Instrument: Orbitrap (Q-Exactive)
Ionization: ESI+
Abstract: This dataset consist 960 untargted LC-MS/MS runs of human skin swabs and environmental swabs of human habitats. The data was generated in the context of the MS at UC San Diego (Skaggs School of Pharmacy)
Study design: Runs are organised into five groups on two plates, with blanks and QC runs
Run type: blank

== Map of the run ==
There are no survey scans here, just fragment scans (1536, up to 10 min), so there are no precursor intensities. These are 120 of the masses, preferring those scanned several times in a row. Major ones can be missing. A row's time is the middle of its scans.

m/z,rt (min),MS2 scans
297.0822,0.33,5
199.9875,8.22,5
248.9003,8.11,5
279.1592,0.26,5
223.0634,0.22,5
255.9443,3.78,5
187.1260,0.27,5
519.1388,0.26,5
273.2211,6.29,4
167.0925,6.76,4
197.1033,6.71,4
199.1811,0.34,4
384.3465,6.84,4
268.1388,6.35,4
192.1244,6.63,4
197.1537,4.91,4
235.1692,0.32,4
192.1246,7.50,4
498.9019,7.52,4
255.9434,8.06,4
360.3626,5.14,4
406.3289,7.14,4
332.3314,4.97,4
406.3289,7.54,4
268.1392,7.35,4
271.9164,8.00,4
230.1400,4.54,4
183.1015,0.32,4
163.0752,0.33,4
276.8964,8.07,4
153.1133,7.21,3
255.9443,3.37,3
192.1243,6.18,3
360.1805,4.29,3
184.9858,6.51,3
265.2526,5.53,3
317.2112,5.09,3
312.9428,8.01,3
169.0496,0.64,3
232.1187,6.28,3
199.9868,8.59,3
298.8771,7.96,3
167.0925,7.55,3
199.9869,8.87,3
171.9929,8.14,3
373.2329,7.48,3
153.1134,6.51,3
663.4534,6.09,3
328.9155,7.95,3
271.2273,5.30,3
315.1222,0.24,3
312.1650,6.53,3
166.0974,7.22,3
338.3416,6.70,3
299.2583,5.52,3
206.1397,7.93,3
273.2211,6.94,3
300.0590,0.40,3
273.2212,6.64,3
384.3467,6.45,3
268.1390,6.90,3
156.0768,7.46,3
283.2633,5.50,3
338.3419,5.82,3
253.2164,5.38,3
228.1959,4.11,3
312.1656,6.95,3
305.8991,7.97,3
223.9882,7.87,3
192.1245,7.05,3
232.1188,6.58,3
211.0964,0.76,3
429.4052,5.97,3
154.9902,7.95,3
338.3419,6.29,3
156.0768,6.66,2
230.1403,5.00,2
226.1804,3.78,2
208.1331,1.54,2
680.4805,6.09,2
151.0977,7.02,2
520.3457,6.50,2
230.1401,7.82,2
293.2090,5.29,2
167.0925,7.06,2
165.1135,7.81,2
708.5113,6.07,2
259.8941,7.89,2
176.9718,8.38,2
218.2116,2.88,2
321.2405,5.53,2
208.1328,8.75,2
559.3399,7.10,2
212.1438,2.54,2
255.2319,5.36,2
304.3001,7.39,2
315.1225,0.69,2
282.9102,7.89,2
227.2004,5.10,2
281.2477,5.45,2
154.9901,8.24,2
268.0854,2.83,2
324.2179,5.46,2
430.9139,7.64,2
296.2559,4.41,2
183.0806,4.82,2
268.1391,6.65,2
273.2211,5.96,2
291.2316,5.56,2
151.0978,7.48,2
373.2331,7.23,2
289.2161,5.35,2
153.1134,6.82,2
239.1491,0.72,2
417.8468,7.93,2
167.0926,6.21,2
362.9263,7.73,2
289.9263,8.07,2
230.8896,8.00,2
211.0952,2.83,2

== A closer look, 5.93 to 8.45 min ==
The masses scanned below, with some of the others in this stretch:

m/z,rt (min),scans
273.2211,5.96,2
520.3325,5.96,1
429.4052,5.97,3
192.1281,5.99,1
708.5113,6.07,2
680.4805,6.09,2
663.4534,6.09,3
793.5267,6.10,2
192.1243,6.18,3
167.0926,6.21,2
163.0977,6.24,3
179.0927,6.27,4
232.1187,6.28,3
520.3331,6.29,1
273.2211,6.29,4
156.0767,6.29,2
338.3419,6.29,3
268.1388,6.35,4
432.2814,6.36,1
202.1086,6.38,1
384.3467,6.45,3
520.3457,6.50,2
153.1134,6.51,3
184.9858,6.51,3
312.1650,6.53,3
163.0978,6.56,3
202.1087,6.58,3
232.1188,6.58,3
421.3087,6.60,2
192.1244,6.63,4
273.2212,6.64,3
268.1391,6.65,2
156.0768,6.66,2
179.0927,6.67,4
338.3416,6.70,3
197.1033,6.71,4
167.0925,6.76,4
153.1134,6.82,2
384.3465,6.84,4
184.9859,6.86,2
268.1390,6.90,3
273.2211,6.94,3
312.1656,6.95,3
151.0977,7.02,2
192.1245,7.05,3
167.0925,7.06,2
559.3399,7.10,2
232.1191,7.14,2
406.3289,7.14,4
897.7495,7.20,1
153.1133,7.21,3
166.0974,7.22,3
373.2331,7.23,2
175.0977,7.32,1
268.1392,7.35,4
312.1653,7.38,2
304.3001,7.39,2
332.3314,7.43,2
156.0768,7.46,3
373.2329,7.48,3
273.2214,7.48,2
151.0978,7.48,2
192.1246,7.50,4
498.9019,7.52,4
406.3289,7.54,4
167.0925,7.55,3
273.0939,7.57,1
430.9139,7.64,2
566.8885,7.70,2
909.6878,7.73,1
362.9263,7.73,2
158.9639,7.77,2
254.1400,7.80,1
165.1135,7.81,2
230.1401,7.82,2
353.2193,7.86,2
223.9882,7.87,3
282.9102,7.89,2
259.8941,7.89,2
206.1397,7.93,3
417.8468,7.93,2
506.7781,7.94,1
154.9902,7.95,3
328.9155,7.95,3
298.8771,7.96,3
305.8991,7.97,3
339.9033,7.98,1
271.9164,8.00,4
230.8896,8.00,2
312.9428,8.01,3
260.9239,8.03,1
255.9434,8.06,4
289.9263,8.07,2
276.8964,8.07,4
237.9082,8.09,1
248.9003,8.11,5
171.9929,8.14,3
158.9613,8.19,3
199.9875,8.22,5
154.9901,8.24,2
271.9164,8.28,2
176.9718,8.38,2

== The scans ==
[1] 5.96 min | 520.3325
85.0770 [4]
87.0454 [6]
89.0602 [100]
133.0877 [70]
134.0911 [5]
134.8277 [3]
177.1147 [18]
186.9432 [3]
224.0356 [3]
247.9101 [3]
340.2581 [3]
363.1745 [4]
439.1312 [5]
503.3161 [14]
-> Best ion formula, uncertain: C22H50NO12+. This spectrum alone may not be enough to confirm it. (p = 0.71).
Possible structures for C22H46O12 [M+NH4]+ (probability): 51% undecaethylene glycol, OCCOCCOCCOCCOCCOCCOCCOCCOCCOCCOCCO; 49% something else
Peak formulas, by exact mass: 177.1147: C11H15NO+•; 89.0602: C4H9O2+

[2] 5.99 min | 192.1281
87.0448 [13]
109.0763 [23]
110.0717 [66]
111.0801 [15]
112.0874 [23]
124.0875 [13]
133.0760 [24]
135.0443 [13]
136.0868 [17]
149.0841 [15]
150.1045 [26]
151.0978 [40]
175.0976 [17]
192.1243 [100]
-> Formula: undetermined. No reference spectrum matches.

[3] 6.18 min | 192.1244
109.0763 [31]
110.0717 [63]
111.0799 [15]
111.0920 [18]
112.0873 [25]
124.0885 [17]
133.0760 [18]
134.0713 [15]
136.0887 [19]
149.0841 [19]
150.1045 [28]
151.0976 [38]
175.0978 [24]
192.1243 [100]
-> Ion formula C9H14N5+; adduct and structure open. (p = 0.96).
Peak formulas, by exact mass: 192.1243: C9H14N5+ precursor; 175.0978: C9H11N4+ loss of NH3; 151.0976: C7H11N4+ loss of C2H3N; 134.0713: C7H8N3+ loss of C2H6N2; 133.0760: C8H9N2+ loss of CH5N3; 112.0873: C5H10N3+ loss of C4H4N2; 111.0920: C6H11N2+ loss of C3H3N3; 110.0717: C5H8N3+ loss of C4H6N2; 109.0763: C6H9N2+ loss of C3H5N3

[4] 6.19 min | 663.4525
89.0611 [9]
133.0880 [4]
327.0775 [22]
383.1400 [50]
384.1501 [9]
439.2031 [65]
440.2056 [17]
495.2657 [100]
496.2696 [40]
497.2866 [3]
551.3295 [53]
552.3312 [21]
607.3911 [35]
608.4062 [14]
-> [M+H]+, C42H63O4P, CC(C)(C)c1ccc(OP(=O)(Oc2ccc(C(C)(C)C)cc2C(C)(C)C)Oc2ccc(C(C)(C)C)cc2C(C)(C)C)c(C(C)(C)C)c1, Tris(2,4-di-tert-butylphenyl)phosphate [level 2] No standard was run, so an isomer is possible.
Peak formulas, by exact mass: 607.3911: C38H56O4P+ loss of C4H8; 551.3295: C34H48O4P+; 495.2657: C30H40O4P+; 439.2031: C26H32O4P+

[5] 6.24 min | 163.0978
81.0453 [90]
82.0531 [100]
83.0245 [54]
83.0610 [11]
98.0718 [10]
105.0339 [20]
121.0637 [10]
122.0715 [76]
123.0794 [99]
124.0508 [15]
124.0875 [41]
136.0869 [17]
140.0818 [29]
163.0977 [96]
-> Ion formula C8H11N4+; adduct and structure open. (p = 1.00).
Peak formulas, by exact mass: 163.0977: C8H11N4+ precursor; 136.0869: C7H10N3+ loss of HCN; 124.0875: C6H10N3+ loss of C2HN; 123.0794: C6H9N3+•; 122.0715: C6H8N3+ loss of C2H3N; 121.0637: C6H7N3+•; 98.0718: C4H8N3+ loss of C4H3N; 83.0610: C4H7N2+ loss of C4H4N2; 81.0453: C4H5N2+ loss of C4H6N2

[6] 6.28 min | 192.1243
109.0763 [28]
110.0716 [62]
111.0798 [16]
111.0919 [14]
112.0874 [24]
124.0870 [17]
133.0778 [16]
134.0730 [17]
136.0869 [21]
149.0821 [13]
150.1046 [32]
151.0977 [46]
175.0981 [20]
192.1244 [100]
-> Ion formula C9H14N5+; adduct and structure open. (p = 0.96).
Peak formulas, by exact mass: 192.1244: C9H14N5+ precursor; 175.0981: C9H11N4+ loss of NH3; 151.0977: C7H11N4+ loss of C2H3N; 149.0821: C7H9N4+ loss of C2H5N; 136.0869: C7H10N3+ loss of C2H4N2; 124.0870: C6H10N3+ loss of C3H4N2; 112.0874: C5H10N3+ loss of C4H4N2; 111.0919: C6H11N2+ loss of C3H3N3; 110.0716: C5H8N3+ loss of C4H6N2; 109.0763: C6H9N2+ loss of C3H5N3

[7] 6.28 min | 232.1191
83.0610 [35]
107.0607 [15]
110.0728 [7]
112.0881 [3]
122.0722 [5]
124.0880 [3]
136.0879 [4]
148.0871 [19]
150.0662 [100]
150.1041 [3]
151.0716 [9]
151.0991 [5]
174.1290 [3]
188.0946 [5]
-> Best ion formula, uncertain: C11H14N5O+. This ion alone may not settle the call. (p = 0.86).
Peak formulas, by exact mass: 188.0946: C9H10N5+ loss of C2H4O; 151.0991: C7H11N4+ loss of C4H3NO; 150.0662: C7H8N3O+ loss of C4H6N2; 148.0871: C8H10N3+ loss of C3H4N2O; 122.0722: C6H8N3+; 107.0607: C6H7N2+; 83.0610: C4H7N2+

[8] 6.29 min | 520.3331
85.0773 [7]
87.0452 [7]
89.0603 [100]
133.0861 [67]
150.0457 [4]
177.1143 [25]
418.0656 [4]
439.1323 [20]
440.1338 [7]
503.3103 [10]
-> C22H46O12, seen as [M+NH4]+; assigned to undecaethylene glycol, OCCOCCOCCOCCOCCOCCOCCOCCOCCOCCOCCO. (p = 0.94).
Possible structures for C22H46O12 [M+NH4]+ (probability): 94% undecaethylene glycol, OCCOCCOCCOCCOCCOCCOCCOCCOCCOCCOCCO; 6% something else
Peak formulas, by exact mass: 133.0861: C6H13O3+ (piece *CCOCCOCCO); 89.0603: C4H9O2+ (piece *CCOCCO); 87.0452: C4H7O2+

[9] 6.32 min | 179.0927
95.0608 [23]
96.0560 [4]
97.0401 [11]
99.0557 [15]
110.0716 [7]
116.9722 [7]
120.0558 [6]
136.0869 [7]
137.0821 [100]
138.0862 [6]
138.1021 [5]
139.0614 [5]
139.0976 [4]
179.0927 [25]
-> Ion formula C8H11N4O+; adduct and structure open. (p = 0.96).
Peak formulas, by exact mass: 179.0927: C8H11N4O+ precursor; 139.0614: C5H7N4O+ loss of C3H4; 137.0821: C6H9N4+ loss of C2H2O; 136.0869: C7H10N3+ loss of HNCO; 120.0558: C6H6N3+ loss of C2H5NO; 110.0716: C5H8N3+ loss of C3H3NO; 99.0557: C4H7N2O+ loss of C4H4N2; 97.0401: C4H5N2O+ loss of C4H6N2; 95.0608: C5H7N2+ loss of C3H4N2O

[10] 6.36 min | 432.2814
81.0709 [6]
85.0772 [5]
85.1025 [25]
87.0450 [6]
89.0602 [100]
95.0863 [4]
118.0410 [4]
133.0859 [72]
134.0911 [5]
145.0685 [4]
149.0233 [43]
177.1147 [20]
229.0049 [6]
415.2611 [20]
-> [M+NH4]+ of C18H38O10, probably Nonaethylene glycol, OCCOCCOCCOCCOCCOCCOCCOCCOCCO. (p = 0.84).
Possible structures for C18H38O10 [M+NH4]+ (probability): 84% Nonaethylene glycol, OCCOCCOCCOCCOCCOCCOCCOCCOCCO; 16% something else
Peak formulas, by exact mass: 177.1147: C11H15NO+•; 149.0233: C8H5O3+; 133.0859: C6H13O3+ (piece *CCOCCOCCO); 95.0863: C7H11+; 89.0602: C4H9O2+ (piece *CCOCCO); 87.0450: C4H7O2+; 81.0709: C6H9+

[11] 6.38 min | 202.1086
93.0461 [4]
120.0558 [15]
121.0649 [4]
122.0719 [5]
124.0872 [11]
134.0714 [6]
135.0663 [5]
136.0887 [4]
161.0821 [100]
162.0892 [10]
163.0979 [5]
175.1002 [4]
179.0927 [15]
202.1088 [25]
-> Ion formula C10H12N5+; adduct and structure open. (p = 0.99).
Peak formulas, by exact mass: 202.1088: C10H12N5+ precursor; 163.0979: C8H11N4+ loss of C2HN; 161.0821: C8H9N4+ loss of C2H3N; 135.0663: C6H7N4+ loss of C4H5N; 134.0714: C7H8N3+ loss of C3H4N2; 124.0872: C6H10N3+ loss of C4H2N2; 122.0719: C6H8N3+ loss of C4H4N2; 120.0558: C6H6N3+ loss of C4H6N2

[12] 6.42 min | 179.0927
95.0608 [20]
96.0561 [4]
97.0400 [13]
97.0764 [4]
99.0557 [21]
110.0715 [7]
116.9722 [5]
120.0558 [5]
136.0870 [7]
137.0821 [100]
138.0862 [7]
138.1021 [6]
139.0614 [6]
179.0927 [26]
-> Ion formula C8H11N4O+; adduct and structure open. (p = 0.96).
Peak formulas, by exact mass: 179.0927: C8H11N4O+ precursor; 139.0614: C5H7N4O+ loss of C3H4; 137.0821: C6H9N4+ loss of C2H2O; 136.0870: C7H10N3+ loss of HNCO; 120.0558: C6H6N3+ loss of C2H5NO; 110.0715: C5H8N3+ loss of C3H3NO; 99.0557: C4H7N2O+ loss of C4H4N2; 97.0764: C5H9N2+ loss of C3H2N2O; 97.0400: C4H5N2O+ loss of C4H6N2; 96.0561: C4H6N3+ loss of C4H5NO; 95.0608: C5H7N2+ loss of C3H4N2O

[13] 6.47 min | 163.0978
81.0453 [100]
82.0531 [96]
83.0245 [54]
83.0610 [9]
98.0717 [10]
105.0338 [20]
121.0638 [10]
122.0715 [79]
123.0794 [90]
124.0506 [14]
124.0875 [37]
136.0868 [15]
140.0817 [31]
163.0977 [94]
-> Ion formula C8H11N4+; adduct and structure open. (p = 1.00).
Peak formulas, by exact mass: 163.0977: C8H11N4+ precursor; 136.0868: C7H10N3+ loss of HCN; 124.0875: C6H10N3+ loss of C2HN; 123.0794: C6H9N3+•; 122.0715: C6H8N3+ loss of C2H3N; 121.0638: C6H7N3+•; 98.0717: C4H8N3+ loss of C4H3N; 83.0610: C4H7N2+ loss of C4H4N2; 81.0453: C4H5N2+ loss of C4H6N2

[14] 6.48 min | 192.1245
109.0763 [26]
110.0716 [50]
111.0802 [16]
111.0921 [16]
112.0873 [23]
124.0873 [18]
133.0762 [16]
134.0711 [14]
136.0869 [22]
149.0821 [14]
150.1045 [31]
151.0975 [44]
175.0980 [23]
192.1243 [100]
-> Ion formula C9H14N5+; adduct and structure open. (p = 0.96).
Peak formulas, by exact mass: 192.1243: C9H14N5+ precursor; 175.0980: C9H11N4+ loss of NH3; 151.0975: C7H11N4+ loss of C2H3N; 149.0821: C7H9N4+ loss of C2H5N; 136.0869: C7H10N3+ loss of C2H4N2; 134.0711: C7H8N3+ loss of C2H6N2; 133.0762: C8H9N2+ loss of CH5N3; 124.0873: C6H10N3+ loss of C3H4N2; 112.0873: C5H10N3+ loss of C4H4N2; 111.0921: C6H11N2+ loss of C3H3N3; 110.0716: C5H8N3+ loss of C4H6N2; 109.0763: C6H9N2+ loss of C3H5N3

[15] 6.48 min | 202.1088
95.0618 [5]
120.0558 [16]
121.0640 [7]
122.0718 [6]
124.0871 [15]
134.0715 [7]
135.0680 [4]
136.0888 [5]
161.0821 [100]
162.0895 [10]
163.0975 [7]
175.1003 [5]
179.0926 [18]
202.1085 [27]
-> Ion formula C10H12N5+; adduct and structure open. This ion alone may not settle the call. (p = 0.95).
Peak formulas, by exact mass: 202.1085: C10H12N5+ precursor; 163.0975: C8H11N4+ loss of C2HN; 161.0821: C8H9N4+ loss of C2H3N; 135.0680: C6H7N4+ loss of C4H5N; 134.0715: C7H8N3+ loss of C3H4N2; 124.0871: C6H10N3+ loss of C4H2N2; 122.0718: C6H8N3+ loss of C4H4N2; 120.0558: C6H6N3+ loss of C4H6N2

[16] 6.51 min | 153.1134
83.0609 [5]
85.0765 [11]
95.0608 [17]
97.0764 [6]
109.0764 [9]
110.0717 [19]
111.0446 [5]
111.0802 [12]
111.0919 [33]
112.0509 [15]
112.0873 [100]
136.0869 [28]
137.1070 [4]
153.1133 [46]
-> Ion formula C7H13N4+; adduct and structure open. (p = 1.00).
Peak formulas, by exact mass: 153.1133: C7H13N4+ precursor; 136.0869: C7H10N3+ loss of NH3; 112.0873: C5H10N3+ loss of C2H3N; 111.0919: C6H11N2+ loss of CH2N2; 110.0717: C5H8N3+ loss of C2H5N; 109.0764: C6H9N2+ loss of CH4N2; 97.0764: C5H9N2+ loss of C2H4N2; 95.0608: C5H7N2+ loss of C2H6N2; 85.0765: C4H9N2+ loss of C3H4N2; 83.0609: C4H7N2+ loss of C3H6N2

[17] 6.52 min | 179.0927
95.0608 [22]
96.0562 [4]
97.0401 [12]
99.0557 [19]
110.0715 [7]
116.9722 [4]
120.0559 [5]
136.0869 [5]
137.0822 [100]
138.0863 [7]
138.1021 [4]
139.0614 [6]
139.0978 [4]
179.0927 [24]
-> Ion formula C8H11N4O+; adduct and structure open. (p = 0.96).
Peak formulas, by exact mass: 179.0927: C8H11N4O+ precursor; 139.0614: C5H7N4O+ loss of C3H4; 137.0822: C6H9N4+ loss of C2H2O; 136.0869: C7H10N3+ loss of HNCO; 120.0559: C6H6N3+ loss of C2H5NO; 110.0715: C5H8N3+ loss of C3H3NO; 99.0557: C4H7N2O+ loss of C4H4N2; 97.0401: C4H5N2O+ loss of C4H6N2; 95.0608: C5H7N2+ loss of C3H4N2O

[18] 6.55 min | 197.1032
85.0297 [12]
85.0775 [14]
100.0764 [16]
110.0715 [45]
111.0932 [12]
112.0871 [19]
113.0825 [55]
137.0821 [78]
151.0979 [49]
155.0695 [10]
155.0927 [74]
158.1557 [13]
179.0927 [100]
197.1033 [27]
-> Likely formula C8H12N4O2 ([M+H]+, ion C8H13N4O2+). (p = 0.86).
Peak formulas, by exact mass: 197.1033: C8H13N4O2+ precursor; 179.0927: C8H11N4O+ loss of H2O; 155.0927: C6H11N4O+ loss of C2H2O; 155.0695: C6H9N3O2+•; 151.0979: C7H11N4+ loss of CH2O2; 137.0821: C6H9N4+ loss of C2H4O2; 113.0825: C4H9N4+ loss of C4H4O2; 112.0871: C5H10N3+ loss of C3H3NO2; 110.0715: C5H8N3+ loss of C3H5NO2; 100.0764: C5H10NO+ loss of C3H3N3O; 85.0297: C4H5O2+

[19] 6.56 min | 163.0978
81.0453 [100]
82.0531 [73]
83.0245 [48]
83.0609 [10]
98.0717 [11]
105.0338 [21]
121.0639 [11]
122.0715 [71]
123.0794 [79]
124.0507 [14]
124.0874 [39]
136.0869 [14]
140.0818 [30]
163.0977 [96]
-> Ion formula C8H11N4+; adduct and structure open. (p = 1.00).
Peak formulas, by exact mass: 163.0977: C8H11N4+ precursor; 136.0869: C7H10N3+ loss of HCN; 124.0874: C6H10N3+ loss of C2HN; 123.0794: C6H9N3+•; 122.0715: C6H8N3+ loss of C2H3N; 121.0639: C6H7N3+•; 98.0717: C4H8N3+ loss of C4H3N; 83.0609: C4H7N2+ loss of C4H4N2; 81.0453: C4H5N2+ loss of C4H6N2

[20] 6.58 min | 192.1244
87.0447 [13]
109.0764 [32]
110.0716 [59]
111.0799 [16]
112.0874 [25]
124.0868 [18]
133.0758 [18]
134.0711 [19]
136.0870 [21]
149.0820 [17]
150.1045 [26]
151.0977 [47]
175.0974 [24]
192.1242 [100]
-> Ion formula C9H14N5+; adduct and structure open. (p = 0.96).
Peak formulas, by exact mass: 192.1242: C9H14N5+ precursor; 151.0977: C7H11N4+ loss of C2H3N; 149.0820: C7H9N4+ loss of C2H5N; 136.0870: C7H10N3+ loss of C2H4N2; 134.0711: C7H8N3+ loss of C2H6N2; 133.0758: C8H9N2+ loss of CH5N3; 124.0868: C6H10N3+ loss of C3H4N2; 112.0874: C5H10N3+ loss of C4H4N2; 110.0716: C5H8N3+ loss of C4H6N2; 109.0764: C6H9N2+ loss of C3H5N3

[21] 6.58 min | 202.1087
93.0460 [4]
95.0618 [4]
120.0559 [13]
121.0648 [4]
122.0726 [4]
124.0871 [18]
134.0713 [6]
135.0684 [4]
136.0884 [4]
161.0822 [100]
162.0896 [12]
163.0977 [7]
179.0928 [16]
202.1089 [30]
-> Ion formula C10H12N5+; adduct and structure open. This ion alone may not settle the call. (p = 0.91).
Peak formulas, by exact mass: 202.1089: C10H12N5+ precursor; 163.0977: C8H11N4+ loss of C2HN; 161.0822: C8H9N4+ loss of C2H3N; 134.0713: C7H8N3+ loss of C3H4N2; 124.0871: C6H10N3+ loss of C4H2N2; 122.0726: C6H8N3+ loss of C4H4N2; 120.0559: C6H6N3+ loss of C4H6N2; 93.0460: C5H5N2+

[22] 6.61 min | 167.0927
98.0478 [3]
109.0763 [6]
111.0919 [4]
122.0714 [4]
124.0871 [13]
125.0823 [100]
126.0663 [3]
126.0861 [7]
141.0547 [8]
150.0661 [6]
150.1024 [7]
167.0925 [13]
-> Ion formula C7H11N4O+; adduct and structure open. (p = 0.98). Class: Organonitrogen compounds.
Peak formulas, by exact mass: 167.0925: C7H11N4O+ precursor; 150.0661: C7H8N3O+ loss of NH3; 125.0823: C5H9N4+ loss of C2H2O; 124.0871: C6H10N3+ loss of HNCO; 109.0763: C6H9N2+ loss of CH2N2O

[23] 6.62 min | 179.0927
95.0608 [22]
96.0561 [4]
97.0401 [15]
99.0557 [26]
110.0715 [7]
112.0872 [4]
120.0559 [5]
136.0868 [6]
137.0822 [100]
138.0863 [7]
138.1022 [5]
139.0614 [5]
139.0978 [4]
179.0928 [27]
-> Ion formula C8H11N4O+; adduct and structure open. (p = 0.96).
Peak formulas, by exact mass: 179.0928: C8H11N4O+ precursor; 139.0614: C5H7N4O+ loss of C3H4; 137.0822: C6H9N4+ loss of C2H2O; 136.0868: C7H10N3+ loss of HNCO; 120.0559: C6H6N3+ loss of C2H5NO; 112.0872: C5H10N3+ loss of C3HNO; 110.0715: C5H8N3+ loss of C3H3NO; 99.0557: C4H7N2O+ loss of C4H4N2; 97.0401: C4H5N2O+ loss of C4H6N2; 96.0561: C4H6N3+ loss of C4H5NO; 95.0608: C5H7N2+ loss of C3H4N2O

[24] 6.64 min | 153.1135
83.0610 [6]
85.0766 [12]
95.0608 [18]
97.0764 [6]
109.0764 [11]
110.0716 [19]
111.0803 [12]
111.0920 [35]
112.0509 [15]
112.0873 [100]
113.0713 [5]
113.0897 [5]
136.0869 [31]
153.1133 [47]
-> Ion formula C7H13N4+; adduct and structure open. (p = 1.00).
Peak formulas, by exact mass: 153.1133: C7H13N4+ precursor; 136.0869: C7H10N3+ loss of NH3; 112.0873: C5H10N3+ loss of C2H3N; 111.0920: C6H11N2+ loss of CH2N2; 110.0716: C5H8N3+ loss of C2H5N; 109.0764: C6H9N2+ loss of CH4N2; 97.0764: C5H9N2+ loss of C2H4N2; 95.0608: C5H7N2+ loss of C2H6N2; 85.0766: C4H9N2+ loss of C3H4N2; 83.0610: C4H7N2+ loss of C3H6N2

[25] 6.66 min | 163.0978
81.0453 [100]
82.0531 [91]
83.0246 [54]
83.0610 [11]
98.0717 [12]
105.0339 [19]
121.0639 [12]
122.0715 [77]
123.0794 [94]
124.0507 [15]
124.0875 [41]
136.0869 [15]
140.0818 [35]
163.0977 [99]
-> Ion formula C8H11N4+; adduct and structure open. (p = 1.00).
Peak formulas, by exact mass: 163.0977: C8H11N4+ precursor; 136.0869: C7H10N3+ loss of HCN; 124.0875: C6H10N3+ loss of C2HN; 123.0794: C6H9N3+•; 122.0715: C6H8N3+ loss of C2H3N; 121.0639: C6H7N3+•; 98.0717: C4H8N3+ loss of C4H3N; 83.0610: C4H7N2+ loss of C4H4N2; 81.0453: C4H5N2+ loss of C4H6N2

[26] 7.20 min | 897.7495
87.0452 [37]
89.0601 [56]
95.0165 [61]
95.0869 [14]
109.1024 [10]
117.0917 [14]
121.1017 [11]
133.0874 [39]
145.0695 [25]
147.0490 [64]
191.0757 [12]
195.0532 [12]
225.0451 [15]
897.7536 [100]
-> Fragments with one fitting formula: 121.1017 C9H13+, 117.0917 C6H13O2+, 89.0601 C4H9O2+. Often a marker: 89.0601 (polyethylene glycol unit); isomers are possible. Formula: undetermined. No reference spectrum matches.

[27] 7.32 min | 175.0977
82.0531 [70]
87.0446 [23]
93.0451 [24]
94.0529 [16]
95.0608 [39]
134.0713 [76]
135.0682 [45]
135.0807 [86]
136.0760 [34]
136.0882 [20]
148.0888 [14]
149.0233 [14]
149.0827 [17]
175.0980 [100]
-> Ion formula C9H11N4+; adduct and structure open. A better scan would help confirm this. (p = 0.94).
Peak formulas, by exact mass: 175.0980: C9H11N4+ precursor; 149.0827: C7H9N4+ loss of C2H2; 136.0882: C7H10N3+ loss of C2HN; 134.0713: C7H8N3+ loss of C2H3N; 95.0608: C5H7N2+ loss of C4H4N2; 94.0529: C5H6N2+•; 93.0451: C5H5N2+ loss of C4H6N2

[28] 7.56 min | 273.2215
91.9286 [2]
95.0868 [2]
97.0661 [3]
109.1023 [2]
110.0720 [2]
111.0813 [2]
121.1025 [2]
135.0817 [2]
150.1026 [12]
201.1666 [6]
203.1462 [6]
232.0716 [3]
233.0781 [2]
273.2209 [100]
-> Best ion formula, uncertain: C19H29O+. A better scan would help confirm this.

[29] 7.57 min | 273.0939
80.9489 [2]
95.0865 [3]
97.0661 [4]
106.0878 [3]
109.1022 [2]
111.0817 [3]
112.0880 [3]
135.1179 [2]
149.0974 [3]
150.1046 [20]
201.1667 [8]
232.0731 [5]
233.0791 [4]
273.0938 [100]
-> Fragments with one fitting formula: 135.1179 C10H15+, 109.1022 C8H13+, 95.0865 C7H11+. Formula: undetermined. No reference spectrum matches.

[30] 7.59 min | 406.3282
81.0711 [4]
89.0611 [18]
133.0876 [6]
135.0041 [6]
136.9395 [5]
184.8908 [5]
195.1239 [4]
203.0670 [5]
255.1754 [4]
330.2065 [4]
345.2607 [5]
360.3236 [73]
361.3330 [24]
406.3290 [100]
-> Best ion formula, uncertain: C23H45NNaO3+. A better scan would help confirm this. (p = 0.69).
Peak formulas, by exact mass: 406.3290: C23H45NNaO3+ precursor; 360.3236: C22H43NNaO+ loss of CH2O2; 81.0711: C6H9+

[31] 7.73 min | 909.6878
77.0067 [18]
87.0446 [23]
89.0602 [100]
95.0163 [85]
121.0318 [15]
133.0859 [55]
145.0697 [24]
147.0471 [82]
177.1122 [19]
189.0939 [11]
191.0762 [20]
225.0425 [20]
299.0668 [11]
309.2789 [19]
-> Fragments with one fitting formula: 89.0602 C4H9O2+, 87.0446 C4H7O2+. Often a marker: 89.0602 (polyethylene glycol unit); isomers are possible. Formula: undetermined. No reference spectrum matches.

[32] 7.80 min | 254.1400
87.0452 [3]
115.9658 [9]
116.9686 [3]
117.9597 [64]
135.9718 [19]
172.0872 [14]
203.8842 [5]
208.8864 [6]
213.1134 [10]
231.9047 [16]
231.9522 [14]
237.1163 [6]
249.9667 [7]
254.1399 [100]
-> Best ion formula, uncertain: C14H16N5+. This ion alone may not settle the call.

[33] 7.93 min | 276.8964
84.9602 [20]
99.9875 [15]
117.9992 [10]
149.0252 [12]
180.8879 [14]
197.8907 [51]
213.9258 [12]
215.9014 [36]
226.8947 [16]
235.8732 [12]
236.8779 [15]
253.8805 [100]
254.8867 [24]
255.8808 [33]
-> Likely inorganic or metal-containing ion. (p = 0.80)

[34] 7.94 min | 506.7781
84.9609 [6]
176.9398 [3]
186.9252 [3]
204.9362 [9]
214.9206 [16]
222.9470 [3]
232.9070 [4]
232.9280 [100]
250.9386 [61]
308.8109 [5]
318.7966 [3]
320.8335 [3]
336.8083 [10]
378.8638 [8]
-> Likely inorganic or metal-containing ion. (p = 0.80)

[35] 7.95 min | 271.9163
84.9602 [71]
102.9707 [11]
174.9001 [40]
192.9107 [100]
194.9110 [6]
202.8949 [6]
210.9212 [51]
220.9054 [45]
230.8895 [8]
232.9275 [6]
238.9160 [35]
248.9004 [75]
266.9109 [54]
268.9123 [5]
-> Likely inorganic or metal-containing ion. (p = 0.80)

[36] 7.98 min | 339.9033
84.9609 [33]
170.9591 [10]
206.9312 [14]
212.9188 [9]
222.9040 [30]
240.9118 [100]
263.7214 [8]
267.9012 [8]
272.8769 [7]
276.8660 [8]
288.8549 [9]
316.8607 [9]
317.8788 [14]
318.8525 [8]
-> Likely inorganic or metal-containing ion. (p = 0.80)

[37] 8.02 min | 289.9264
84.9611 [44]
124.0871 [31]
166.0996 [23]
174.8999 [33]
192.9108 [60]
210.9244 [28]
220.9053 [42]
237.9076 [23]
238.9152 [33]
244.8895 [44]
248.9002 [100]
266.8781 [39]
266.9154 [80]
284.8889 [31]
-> Likely inorganic or metal-containing ion. (p = 0.80)

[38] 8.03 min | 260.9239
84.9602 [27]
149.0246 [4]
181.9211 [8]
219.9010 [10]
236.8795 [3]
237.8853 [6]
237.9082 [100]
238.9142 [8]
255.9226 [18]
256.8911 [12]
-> Likely inorganic or metal-containing ion. (p = 0.80)

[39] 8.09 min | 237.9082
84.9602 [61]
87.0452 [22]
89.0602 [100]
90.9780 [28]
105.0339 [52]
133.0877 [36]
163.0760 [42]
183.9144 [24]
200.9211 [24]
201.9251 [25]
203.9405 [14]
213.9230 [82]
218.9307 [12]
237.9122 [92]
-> Formula: undetermined. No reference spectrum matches.

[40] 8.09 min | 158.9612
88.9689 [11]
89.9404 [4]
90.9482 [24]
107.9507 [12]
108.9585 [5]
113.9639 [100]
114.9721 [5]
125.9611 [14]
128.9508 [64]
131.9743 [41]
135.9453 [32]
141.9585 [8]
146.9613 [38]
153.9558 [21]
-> Likely inorganic or metal-containing ion. (p = 0.80)

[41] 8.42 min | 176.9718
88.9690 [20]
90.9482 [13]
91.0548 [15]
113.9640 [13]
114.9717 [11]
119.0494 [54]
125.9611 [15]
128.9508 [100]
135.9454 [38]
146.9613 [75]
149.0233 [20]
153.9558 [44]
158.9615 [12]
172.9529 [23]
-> Likely inorganic or metal-containing ion. (p = 0.80)

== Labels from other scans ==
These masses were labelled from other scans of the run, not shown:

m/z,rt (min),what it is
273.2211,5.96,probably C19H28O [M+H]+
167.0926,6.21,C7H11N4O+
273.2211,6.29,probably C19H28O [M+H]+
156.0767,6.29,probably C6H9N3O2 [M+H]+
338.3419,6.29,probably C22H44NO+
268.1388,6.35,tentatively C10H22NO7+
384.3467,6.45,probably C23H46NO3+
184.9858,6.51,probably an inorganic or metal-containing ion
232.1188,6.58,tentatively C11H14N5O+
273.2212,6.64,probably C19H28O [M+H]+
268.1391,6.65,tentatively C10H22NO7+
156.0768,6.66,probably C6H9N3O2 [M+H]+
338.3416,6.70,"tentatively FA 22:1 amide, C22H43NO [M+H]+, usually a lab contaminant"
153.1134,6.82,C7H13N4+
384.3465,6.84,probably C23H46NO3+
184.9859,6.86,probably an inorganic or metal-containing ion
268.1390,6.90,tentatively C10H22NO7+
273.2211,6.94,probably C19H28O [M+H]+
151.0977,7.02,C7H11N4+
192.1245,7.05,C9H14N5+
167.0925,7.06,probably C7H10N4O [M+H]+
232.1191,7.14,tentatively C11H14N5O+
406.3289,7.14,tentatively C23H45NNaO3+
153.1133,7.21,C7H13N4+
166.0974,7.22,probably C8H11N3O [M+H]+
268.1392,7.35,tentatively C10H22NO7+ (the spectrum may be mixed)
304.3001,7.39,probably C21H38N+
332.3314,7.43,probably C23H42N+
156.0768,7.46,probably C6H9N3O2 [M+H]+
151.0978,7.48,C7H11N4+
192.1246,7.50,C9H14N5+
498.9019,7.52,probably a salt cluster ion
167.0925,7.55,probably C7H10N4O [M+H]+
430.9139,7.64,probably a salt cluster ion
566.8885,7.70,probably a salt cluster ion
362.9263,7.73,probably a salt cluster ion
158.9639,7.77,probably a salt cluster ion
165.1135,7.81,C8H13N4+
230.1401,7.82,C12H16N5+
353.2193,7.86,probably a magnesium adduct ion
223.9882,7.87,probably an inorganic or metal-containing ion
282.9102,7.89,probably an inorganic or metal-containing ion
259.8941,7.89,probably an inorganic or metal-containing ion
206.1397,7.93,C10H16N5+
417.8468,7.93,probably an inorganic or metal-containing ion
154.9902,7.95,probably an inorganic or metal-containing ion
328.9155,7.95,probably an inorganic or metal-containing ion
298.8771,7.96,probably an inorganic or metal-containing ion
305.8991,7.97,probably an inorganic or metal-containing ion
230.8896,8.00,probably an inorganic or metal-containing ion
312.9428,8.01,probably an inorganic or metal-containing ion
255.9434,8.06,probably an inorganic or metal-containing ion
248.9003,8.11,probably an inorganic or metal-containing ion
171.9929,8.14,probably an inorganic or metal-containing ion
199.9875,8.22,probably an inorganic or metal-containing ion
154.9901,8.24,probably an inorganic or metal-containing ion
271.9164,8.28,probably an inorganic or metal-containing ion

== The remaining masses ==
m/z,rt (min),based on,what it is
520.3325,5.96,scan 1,tentatively C22H50NO12+
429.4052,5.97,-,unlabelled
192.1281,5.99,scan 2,unlabelled
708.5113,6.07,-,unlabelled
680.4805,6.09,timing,"probably [M+NH4]+ of the molecule that gives 663.4534 (putatively Tris(2,4-di-tert-butylphenyl)phosphate), usually a lab contaminant"
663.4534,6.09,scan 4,"putatively Tris(2,4-di-tert-butylphenyl)phosphate, C42H63O4P [M+H]+, usually a lab contaminant"
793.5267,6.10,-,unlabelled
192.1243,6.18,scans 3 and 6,C9H14N5+
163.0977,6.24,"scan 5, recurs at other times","C8H11N4+ (perhaps background, or a peak's tail)"
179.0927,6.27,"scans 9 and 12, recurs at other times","C8H11N4O+ (perhaps background, or a peak's tail)"
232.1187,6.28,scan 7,tentatively C11H14N5O+
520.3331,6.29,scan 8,"undecaethylene glycol, C22H46O12 [M+NH4]+, usually a lab contaminant"
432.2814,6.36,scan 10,"likely Nonaethylene glycol, C18H38O10 [M+NH4]+, usually a lab contaminant"
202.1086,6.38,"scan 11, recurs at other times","C10H12N5+ (perhaps background, or a peak's tail)"
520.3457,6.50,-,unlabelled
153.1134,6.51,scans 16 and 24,C7H13N4+
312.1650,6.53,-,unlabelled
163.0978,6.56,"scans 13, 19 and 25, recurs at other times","C8H11N4+ (perhaps background, or a peak's tail)"
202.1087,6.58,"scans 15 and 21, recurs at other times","probably C10H12N5+ (perhaps background, or a peak's tail)"
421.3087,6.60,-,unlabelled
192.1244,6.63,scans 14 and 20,C9H14N5+
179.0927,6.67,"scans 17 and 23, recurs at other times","C8H11N4O+ (perhaps background, or a peak's tail)"
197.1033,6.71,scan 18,probably C8H12N4O2 [M+H]+
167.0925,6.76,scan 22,C7H11N4O+
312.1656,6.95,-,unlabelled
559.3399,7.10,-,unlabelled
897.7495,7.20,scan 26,unlabelled
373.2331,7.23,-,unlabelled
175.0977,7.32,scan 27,probably C9H11N4+
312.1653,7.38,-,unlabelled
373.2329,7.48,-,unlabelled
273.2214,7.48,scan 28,tentatively C19H29O+
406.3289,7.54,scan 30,tentatively C23H45NNaO3+
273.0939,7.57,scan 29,unlabelled
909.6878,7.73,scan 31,unlabelled
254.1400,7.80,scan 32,tentatively C14H16N5+
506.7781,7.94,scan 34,probably an inorganic or metal-containing ion
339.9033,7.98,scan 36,probably an inorganic or metal-containing ion
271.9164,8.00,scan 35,probably an inorganic or metal-containing ion
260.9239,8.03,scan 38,probably an inorganic or metal-containing ion
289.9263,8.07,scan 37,probably an inorganic or metal-containing ion
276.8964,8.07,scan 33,probably an inorganic or metal-containing ion
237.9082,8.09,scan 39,unlabelled
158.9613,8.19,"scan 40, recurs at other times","probably an inorganic or metal-containing ion (perhaps background, or a peak's tail)"
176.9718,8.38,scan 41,probably an inorganic or metal-containing ion

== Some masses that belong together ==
- At 6.09 min, 2 masses probably come from one molecule, putatively Tris(2,4-di-tert-butylphenyl)phosphate (C42H63O4P), usually a lab contaminant: 663.4534 [M+H]+ and 680.4805 [M+NH4]+.